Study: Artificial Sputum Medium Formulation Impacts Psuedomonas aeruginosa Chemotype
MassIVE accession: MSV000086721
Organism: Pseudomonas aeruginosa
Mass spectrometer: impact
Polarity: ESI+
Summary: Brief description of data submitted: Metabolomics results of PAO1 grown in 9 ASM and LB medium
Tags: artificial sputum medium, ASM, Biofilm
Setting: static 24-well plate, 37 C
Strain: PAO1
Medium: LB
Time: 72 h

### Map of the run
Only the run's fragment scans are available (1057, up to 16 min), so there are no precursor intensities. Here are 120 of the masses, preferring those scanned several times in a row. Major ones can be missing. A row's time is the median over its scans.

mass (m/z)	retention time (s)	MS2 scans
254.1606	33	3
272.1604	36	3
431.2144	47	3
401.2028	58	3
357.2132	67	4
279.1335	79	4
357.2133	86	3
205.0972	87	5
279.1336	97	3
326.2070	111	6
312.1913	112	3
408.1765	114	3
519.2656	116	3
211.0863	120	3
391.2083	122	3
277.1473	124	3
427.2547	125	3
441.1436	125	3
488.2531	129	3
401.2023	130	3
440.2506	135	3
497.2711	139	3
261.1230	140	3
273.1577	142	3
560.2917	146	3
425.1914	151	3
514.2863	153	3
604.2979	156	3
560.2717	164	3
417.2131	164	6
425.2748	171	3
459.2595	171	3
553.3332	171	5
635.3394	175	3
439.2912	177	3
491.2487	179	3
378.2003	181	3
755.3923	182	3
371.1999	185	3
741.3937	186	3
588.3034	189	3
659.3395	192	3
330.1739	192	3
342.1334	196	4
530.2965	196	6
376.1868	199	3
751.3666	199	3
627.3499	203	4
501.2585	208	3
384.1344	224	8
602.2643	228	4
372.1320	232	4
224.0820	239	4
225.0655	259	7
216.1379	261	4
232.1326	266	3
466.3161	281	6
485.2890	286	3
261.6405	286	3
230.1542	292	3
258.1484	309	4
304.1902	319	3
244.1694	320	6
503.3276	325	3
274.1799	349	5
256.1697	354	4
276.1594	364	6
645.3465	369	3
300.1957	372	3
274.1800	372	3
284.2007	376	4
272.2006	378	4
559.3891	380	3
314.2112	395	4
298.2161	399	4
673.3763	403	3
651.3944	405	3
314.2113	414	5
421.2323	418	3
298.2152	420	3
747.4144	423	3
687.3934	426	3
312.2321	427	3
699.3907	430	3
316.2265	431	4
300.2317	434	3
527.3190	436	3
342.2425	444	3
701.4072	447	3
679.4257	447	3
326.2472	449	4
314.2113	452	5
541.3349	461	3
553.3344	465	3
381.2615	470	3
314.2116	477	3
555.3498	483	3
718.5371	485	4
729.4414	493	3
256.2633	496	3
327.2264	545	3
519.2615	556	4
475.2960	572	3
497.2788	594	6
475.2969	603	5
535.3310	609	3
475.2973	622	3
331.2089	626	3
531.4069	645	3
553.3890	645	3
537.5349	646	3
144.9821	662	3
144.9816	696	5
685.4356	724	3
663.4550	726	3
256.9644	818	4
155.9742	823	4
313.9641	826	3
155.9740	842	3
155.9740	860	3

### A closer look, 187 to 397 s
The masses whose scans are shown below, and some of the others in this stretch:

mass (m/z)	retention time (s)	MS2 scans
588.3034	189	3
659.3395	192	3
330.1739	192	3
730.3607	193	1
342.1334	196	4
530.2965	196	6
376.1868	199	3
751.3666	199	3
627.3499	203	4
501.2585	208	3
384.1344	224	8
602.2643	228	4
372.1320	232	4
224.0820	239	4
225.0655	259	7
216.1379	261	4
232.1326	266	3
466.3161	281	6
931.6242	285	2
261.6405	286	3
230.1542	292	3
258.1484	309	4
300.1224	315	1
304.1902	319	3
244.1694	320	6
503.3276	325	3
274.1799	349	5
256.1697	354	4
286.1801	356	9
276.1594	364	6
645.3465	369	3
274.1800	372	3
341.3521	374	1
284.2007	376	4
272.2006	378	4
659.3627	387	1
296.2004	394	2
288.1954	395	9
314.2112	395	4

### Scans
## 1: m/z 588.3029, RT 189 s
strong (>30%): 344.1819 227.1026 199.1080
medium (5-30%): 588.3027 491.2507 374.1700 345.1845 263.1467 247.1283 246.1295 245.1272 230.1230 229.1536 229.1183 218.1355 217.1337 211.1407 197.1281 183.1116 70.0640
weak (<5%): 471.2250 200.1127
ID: C29H42N5O8+; most likely C29H41N5O8 as [M+H]+. No structure assigned. Class: Polypeptides.
Possible structures for C29H41N5O8 [M+H]+ (probability): 0.18 CC(C)C(NC(=O)C(CCC(=O)O)NC(=O)C1CCCN1C(=O)C(Cc1ccccc1)NC(=O)C1CCCN1)C(=O)O (in silico) | 0.03 CC(C)C(NC(=O)C(CCC(=O)O)NC(=O)C1CCCN1C(=O)C1CCCN1C(=O)C(N)Cc1ccccc1)C(=O)O (in silico) | 0.79 other
Peak formulas, by exact mass: 70.0640 = C4H8N+ | 183.1116 = C9H15N2O2+ | 197.1281 = C10H17N2O2+ | 199.1080 = C9H15N2O3+ | 217.1337 = C13H17N2O+ | 227.1026 = C10H15N2O4+ | 229.1183 = C10H17N2O4+ | 229.1536 = C11H21N2O3+ | 245.1272 = C14H17N2O2+ | 247.1283 = C10H19N2O5+ | 374.1700 = C19H24N3O5+ | 588.3027 = precursor

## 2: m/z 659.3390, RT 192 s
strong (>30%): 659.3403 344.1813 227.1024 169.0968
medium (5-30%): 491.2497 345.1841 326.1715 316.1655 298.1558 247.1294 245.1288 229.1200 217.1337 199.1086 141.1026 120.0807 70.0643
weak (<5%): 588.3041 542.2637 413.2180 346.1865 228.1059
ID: C32H47N6O9+; most likely C32H46N6O9 as [M+H]+. No structure assigned. Class: Carboxylic acids and derivatives.
Possible structures for C32H46N6O9 [M+H]+ (probability): 0.24 CC(N)C(=O)N1CCCC1C(=O)NC(Cc1ccccc1)C(=O)N1CCCC1C(=O)NC(CCC(=O)O)C(=O)NC(C(=O)O)C(C)C (in silico) | 0.76 other
Peak formulas, by exact mass: 70.0643 = C4H8N+ | 120.0807 = C8H10N+ | 141.1026 = C7H13N2O+ | 169.0968 = C8H13N2O2+ | 217.1337 = C13H17N2O+ | 245.1288 = C14H17N2O2+ | 247.1294 = C11H15N6O+ | 316.1655 = C17H22N3O3+ | 344.1813 = C15H26N3O6+ | 491.2497 = C24H35N4O7+ | 659.3403 = precursor

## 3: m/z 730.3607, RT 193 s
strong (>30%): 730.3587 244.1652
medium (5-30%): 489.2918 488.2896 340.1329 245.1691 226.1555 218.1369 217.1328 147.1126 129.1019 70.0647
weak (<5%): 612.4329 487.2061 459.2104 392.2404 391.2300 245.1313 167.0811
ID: C35H52N7O8S+; most likely C35H51N7O8S as [M+H]+. No structure assigned. Class: Carboxylic acids and derivatives.
Peak formulas, by exact mass: 70.0647 = C4H8N+ | 129.1019 = C6H13N2O+ | 147.1126 = C6H15N2O2+ | 167.0811 = C8H11N2O2+ | 217.1328 = C13H17N2O+ | 244.1652 = C11H22N3O3+ | 730.3587 = precursor

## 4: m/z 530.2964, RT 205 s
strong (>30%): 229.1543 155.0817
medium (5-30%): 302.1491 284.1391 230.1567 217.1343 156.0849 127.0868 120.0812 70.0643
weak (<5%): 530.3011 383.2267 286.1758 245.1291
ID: C27H40N5O6+; most likely C27H39N5O6 as [M+H]+. No structure assigned. Class: Polypeptides.
Possible structures for C27H39N5O6 [M+H]+ (probability): 0.49 CCC(C)C(NC(=O)C1CCCN1C(=O)C(Cc1ccccc1)NC(=O)C1CCCN1C(=O)CN)C(=O)O | 0.21 CC(C)CC(NC(=O)C1CCCN1C(=O)C(Cc1ccccc1)NC(=O)C1CCCN1C(=O)CN)C(=O)O | 0.30 other
Peak formulas, by exact mass: 70.0643 = C4H8N+ | 120.0812 = C8H10N+ | 127.0868 = C6H11N2O+ | 155.0817 = C7H11N2O2+ | 229.1543 = C11H21N2O3+ | 284.1391 = C16H18N3O2+ | 302.1491 = C16H20N3O3+ | 530.3011 = precursor

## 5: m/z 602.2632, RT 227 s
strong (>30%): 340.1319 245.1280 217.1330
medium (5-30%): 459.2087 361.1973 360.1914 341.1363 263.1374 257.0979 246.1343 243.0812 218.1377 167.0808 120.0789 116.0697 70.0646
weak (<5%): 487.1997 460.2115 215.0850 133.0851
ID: C29H40N5O7S+; most likely C29H39N5O7S as [M+H]+. No structure assigned.
Possible structures for C29H39N5O7S [M+H]+ (probability): 0.22 CSCCC(NC(=O)C1CCC(=O)N1)C(=O)N1CCCC1C(=O)NC(Cc1ccccc1)C(=O)N1CCCC1C(=O)O (in silico) | 0.78 other
Peak formulas, by exact mass: 70.0646 = C4H8N+ | 116.0697 = C5H10NO2+ | 167.0808 = C8H11N2O2+ | 217.1330 = C13H17N2O+ | 245.1280 = C14H17N2O2+ | 257.0979 = C16H17OS+ | 263.1374 = C14H19N2O3+ | 340.1319 = C15H22N3O4S+ | 459.2087 = C28H31N2O2S+ | 487.1997 = C24H31N4O5S+

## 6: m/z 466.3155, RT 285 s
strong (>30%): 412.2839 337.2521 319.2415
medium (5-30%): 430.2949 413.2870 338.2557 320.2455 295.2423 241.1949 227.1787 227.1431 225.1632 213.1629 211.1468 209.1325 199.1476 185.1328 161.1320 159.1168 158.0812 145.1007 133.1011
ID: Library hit: glycocholic acid; C26H43NO6; [M+H]+; CC(CCC(O)=NCC(=O)O)C1CCC2C3C(O)CC4CC(O)CCC4(C)C3CC(O)C12C. Belongs to Lipids and lipid-like molecules / Steroids and steroid derivatives.
Peak formulas, by exact mass: 133.1011 = C10H13+ | 145.1007 = C11H13+ | 158.0812 = C7H12NO3+ | 159.1168 = C12H15+ | 161.1320 = C12H17+ | 185.1328 = C14H17+ | 199.1476 = C15H19+ | 209.1325 = C16H17+ | 211.1468 = C16H19+ | 213.1629 = C16H21+ | 225.1632 = C17H21+ | 227.1431 = C16H19O+ | 227.1787 = C17H23+ | 241.1949 = C18H25+ | 319.2415 = C24H31+ | 337.2521 = C24H33O+ | 412.2839 = C26H38NO3+ loss of 3 H2O | 430.2949 = C26H40NO4+ loss of 2 H2O

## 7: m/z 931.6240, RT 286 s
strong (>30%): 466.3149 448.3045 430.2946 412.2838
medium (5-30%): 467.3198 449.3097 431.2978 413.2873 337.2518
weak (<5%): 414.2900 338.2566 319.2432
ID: Comes out with scan 6, and together they fit one molecule, C26H43NO6, as [M+H]+ there and [2M+H]+ here. The ion is then C52H87N2O12+.
Peak formulas, by exact mass: 337.2518 = C24H33O+ | 412.2838 = C26H38NO3+ | 430.2946 = C26H40NO4+ | 448.3045 = C26H42NO5+ | 466.3149 = C26H44NO6+

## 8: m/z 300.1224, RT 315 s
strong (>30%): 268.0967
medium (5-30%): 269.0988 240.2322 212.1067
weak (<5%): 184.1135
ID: C17H18NO4+; most likely C17H17NO4 as [M+H]+. No structure assigned.
Possible structures for C17H17NO4 [M+H]+ (probability): 0.21 COC(=O)c1cc2cc3c4c(c2oc1=O)CCCN4CCC3 (in silico) | 0.79 other
Peak formulas, by exact mass: 212.1067 = C14H14NO+ loss of C3H4O3 | 268.0967 = C16H14NO3+ loss of CH4O

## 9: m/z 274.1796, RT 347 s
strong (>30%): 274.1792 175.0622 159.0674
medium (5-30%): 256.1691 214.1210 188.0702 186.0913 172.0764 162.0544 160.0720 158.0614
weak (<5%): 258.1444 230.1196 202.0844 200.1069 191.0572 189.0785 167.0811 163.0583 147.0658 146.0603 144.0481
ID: C17H24NO2+; most likely C17H23NO2 as [M+H]+. No structure assigned. Class: Quinolines and derivatives.
Possible structures for C17H23NO2 [M+H]+ (probability): 0.48 2-n-octyl-4-hydroxyquinoline N-oxide, CCCCCCCCc1cc(O)c2ccccc2[n+]1[O-] | 0.05 2-heptyl-1-methoxy-4(1H)-quinolinone, CCCCCCCc1cc(=O)c2ccccc2n1OC | 0.47 other
Peak formulas, by exact mass: 146.0603 = C9H8NO+ | 159.0674 = C10H9NO+• | 162.0544 = C9H8NO2+ | 175.0622 = C10H9NO2+• | 186.0913 = C12H12NO+ loss of C5H12O | 188.0702 = C11H10NO2+ loss of C6H14 | 200.1069 = C13H14NO+ loss of C4H10O | 256.1691 = C17H22NO+ loss of H2O | 274.1792 = precursor

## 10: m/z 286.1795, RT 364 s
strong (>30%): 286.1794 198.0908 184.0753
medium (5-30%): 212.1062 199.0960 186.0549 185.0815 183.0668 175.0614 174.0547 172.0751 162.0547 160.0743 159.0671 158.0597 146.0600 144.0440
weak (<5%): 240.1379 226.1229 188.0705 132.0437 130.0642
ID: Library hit: CCCCCC=CCc1c(C)c(O)c2ccccc2[n+]1[O-]; C18H23NO2; [M+H]+.
Peak formulas, by exact mass: 130.0642 = C9H8N+ | 132.0437 = C8H6NO+ | 144.0440 = C9H6NO+ | 146.0600 = C9H8NO+ | 158.0597 = C10H8NO+ | 159.0671 = C10H9NO+• | 160.0743 = C10H10NO+ | 162.0547 = C9H8NO2+ | 172.0751 = C11H10NO+ | 174.0547 = C10H8NO2+ | 175.0614 = C10H9NO2+• | 183.0668 = C12H9NO+• | 184.0753 = C12H10NO+ | 186.0549 = C11H8NO2+ | 188.0705 = C11H10NO2+ loss of C7H14 | 198.0908 = C13H12NO+ loss of C5H12O | 212.1062 = C14H14NO+ loss of C4H10O | 226.1229 = C15H16NO+ loss of C3H8O | 240.1379 = C16H18NO+ loss of C2H6O | 286.1794 = precursor

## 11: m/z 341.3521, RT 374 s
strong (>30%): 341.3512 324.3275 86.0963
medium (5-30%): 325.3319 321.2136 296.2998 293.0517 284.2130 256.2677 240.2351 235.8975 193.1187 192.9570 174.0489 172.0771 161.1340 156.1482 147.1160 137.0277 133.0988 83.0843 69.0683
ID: C21H45N2O+; most likely C21H44N2O as [M+H]+. No structure assigned. Class: Fatty Acyls.
Peak formulas, by exact mass: 86.0963 = C5H12N+ | 147.1160 = C11H15+ | 341.3512 = precursor

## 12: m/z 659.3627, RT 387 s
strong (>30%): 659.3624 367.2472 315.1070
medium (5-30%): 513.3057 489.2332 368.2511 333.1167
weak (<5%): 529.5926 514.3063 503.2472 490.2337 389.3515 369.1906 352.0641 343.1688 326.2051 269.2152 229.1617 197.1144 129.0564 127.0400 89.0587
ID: C31H56NaO13+; most likely C31H56O13 as [M+Na]+. No structure assigned.
Peak formulas, by exact mass: 89.0587 = C4H9O2+ | 197.1144 = C9H18NaO3+ | 315.1070 = C14H19O8+ | 333.1167 = C14H21O9+ | 343.1688 = C24H23O2+ | 352.0641 = C12H16O12+• | 367.2472 = C21H35O5+ | 369.1906 = C19H29O7+ | 489.2332 = C23H37O11+ | 513.3057 = C27H45O9+ | 659.3624 = precursor

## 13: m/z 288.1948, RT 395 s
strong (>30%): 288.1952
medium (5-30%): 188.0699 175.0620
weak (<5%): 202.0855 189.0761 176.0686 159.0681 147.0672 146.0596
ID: The ion is C18H26NO2+.
Peak formulas, by exact mass: 146.0596 = C9H8NO+ | 175.0620 = C10H9NO2+• | 188.0699 = C11H10NO2+ | 288.1952 = precursor

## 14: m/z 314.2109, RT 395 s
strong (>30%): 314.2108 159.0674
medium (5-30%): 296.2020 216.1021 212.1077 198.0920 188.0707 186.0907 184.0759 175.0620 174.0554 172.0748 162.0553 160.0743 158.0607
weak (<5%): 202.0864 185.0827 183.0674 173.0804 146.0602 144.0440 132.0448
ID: C20H28NO2+; most likely C20H27NO2 as [M+H]+. No structure assigned. Class: Quinolines and derivatives.
Peak formulas, by exact mass: 132.0448 = C8H6NO+ | 144.0440 = C9H6NO+ | 146.0602 = C9H8NO+ | 159.0674 = C10H9NO+• | 160.0743 = C10H10NO+ | 162.0553 = C9H8NO2+ | 172.0748 = C11H10NO+ | 174.0554 = C10H8NO2+ | 175.0620 = C10H9NO2+• | 184.0759 = C12H10NO+ | 186.0907 = C12H12NO+ | 188.0707 = C11H10NO2+ | 202.0864 = C12H12NO2+ | 216.1021 = C13H14NO2+ loss of C7H14 | 314.2108 = precursor

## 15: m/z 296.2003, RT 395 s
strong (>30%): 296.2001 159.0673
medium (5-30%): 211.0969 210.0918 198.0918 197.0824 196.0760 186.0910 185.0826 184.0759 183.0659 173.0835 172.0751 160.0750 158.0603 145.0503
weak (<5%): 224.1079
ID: Appears at about the same time as scan 14, and the two masses fit one molecule, C20H27NO2, as [M+H]+ there and [M+H-H2O]+ here. The ion is then C20H26NO+.
Peak formulas, by exact mass: 158.0603 = C10H8NO+ | 159.0673 = C10H9NO+• | 160.0750 = C10H10NO+ | 172.0751 = C11H10NO+ | 184.0759 = C12H10NO+ | 186.0910 = C12H12NO+ | 196.0760 = C13H10NO+ | 198.0918 = C13H12NO+ loss of C7H14 | 210.0918 = C14H12NO+ loss of C6H14 | 296.2001 = precursor

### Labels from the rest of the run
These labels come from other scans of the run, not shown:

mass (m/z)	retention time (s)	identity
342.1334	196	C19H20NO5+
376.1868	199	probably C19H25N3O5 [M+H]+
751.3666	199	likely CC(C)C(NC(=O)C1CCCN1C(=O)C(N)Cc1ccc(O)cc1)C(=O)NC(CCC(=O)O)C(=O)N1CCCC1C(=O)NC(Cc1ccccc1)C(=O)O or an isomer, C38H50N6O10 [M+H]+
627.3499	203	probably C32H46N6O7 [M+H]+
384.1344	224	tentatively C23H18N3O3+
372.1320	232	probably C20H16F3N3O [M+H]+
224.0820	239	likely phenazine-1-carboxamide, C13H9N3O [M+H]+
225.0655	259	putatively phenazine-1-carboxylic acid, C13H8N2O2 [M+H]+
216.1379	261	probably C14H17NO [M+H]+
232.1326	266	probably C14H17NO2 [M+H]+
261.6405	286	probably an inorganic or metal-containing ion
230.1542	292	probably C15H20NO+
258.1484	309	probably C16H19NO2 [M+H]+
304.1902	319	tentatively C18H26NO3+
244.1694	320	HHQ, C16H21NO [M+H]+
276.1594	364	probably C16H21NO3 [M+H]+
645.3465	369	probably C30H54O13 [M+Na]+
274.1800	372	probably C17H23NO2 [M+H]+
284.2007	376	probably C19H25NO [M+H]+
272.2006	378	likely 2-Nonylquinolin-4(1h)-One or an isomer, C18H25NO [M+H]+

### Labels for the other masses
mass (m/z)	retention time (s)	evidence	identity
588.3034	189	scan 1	probably C29H41N5O8 [M+H]+
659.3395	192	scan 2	probably C32H46N6O9 [M+H]+
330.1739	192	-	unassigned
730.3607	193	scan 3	probably C35H51N7O8S [M+H]+
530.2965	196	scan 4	probably C27H39N5O6 [M+H]+
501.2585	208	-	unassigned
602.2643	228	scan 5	probably C29H39N5O7S [M+H]+
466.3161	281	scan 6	putatively glycocholic acid, C26H43NO6 [M+H]+
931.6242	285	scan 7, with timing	probably [2M+H]+ of the molecule that gives 466.3161 (putatively glycocholic acid)
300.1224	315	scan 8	probably C17H17NO4 [M+H]+
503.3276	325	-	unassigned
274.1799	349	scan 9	probably C17H23NO2 [M+H]+
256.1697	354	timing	probably [M+H-H2O]+ of the molecule that gives 274.1799 (C17H23NO2)
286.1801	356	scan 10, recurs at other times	putatively CCCCCC=CCc1c(C)c(O)c2ccccc2[n+]1[O-], C18H23NO2 [M+H]+ (perhaps background, or a peak's tail)
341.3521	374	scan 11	probably C21H44N2O [M+H]+
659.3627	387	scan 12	probably C31H56O13 [M+Na]+
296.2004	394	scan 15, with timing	probably [M+H-H2O]+ of the molecule that gives 314.2112 (C20H27NO2)
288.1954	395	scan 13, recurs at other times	C18H26NO2+ (perhaps background, or a peak's tail)
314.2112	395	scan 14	probably C20H27NO2 [M+H]+

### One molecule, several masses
- At 281 s, 2 masses probably come from one molecule, putatively glycocholic acid (C26H43NO6): 466.3161 [M+H]+ and 931.6242 [2M+H]+.
- At 349 s, 2 masses probably come from one molecule, C17H23NO2: 274.1799 [M+H]+ and 256.1697 [M+H-H2O]+.
- At 395 s, 2 masses probably come from one molecule, C20H27NO2: 314.2112 [M+H]+ and 296.2004 [M+H-H2O]+.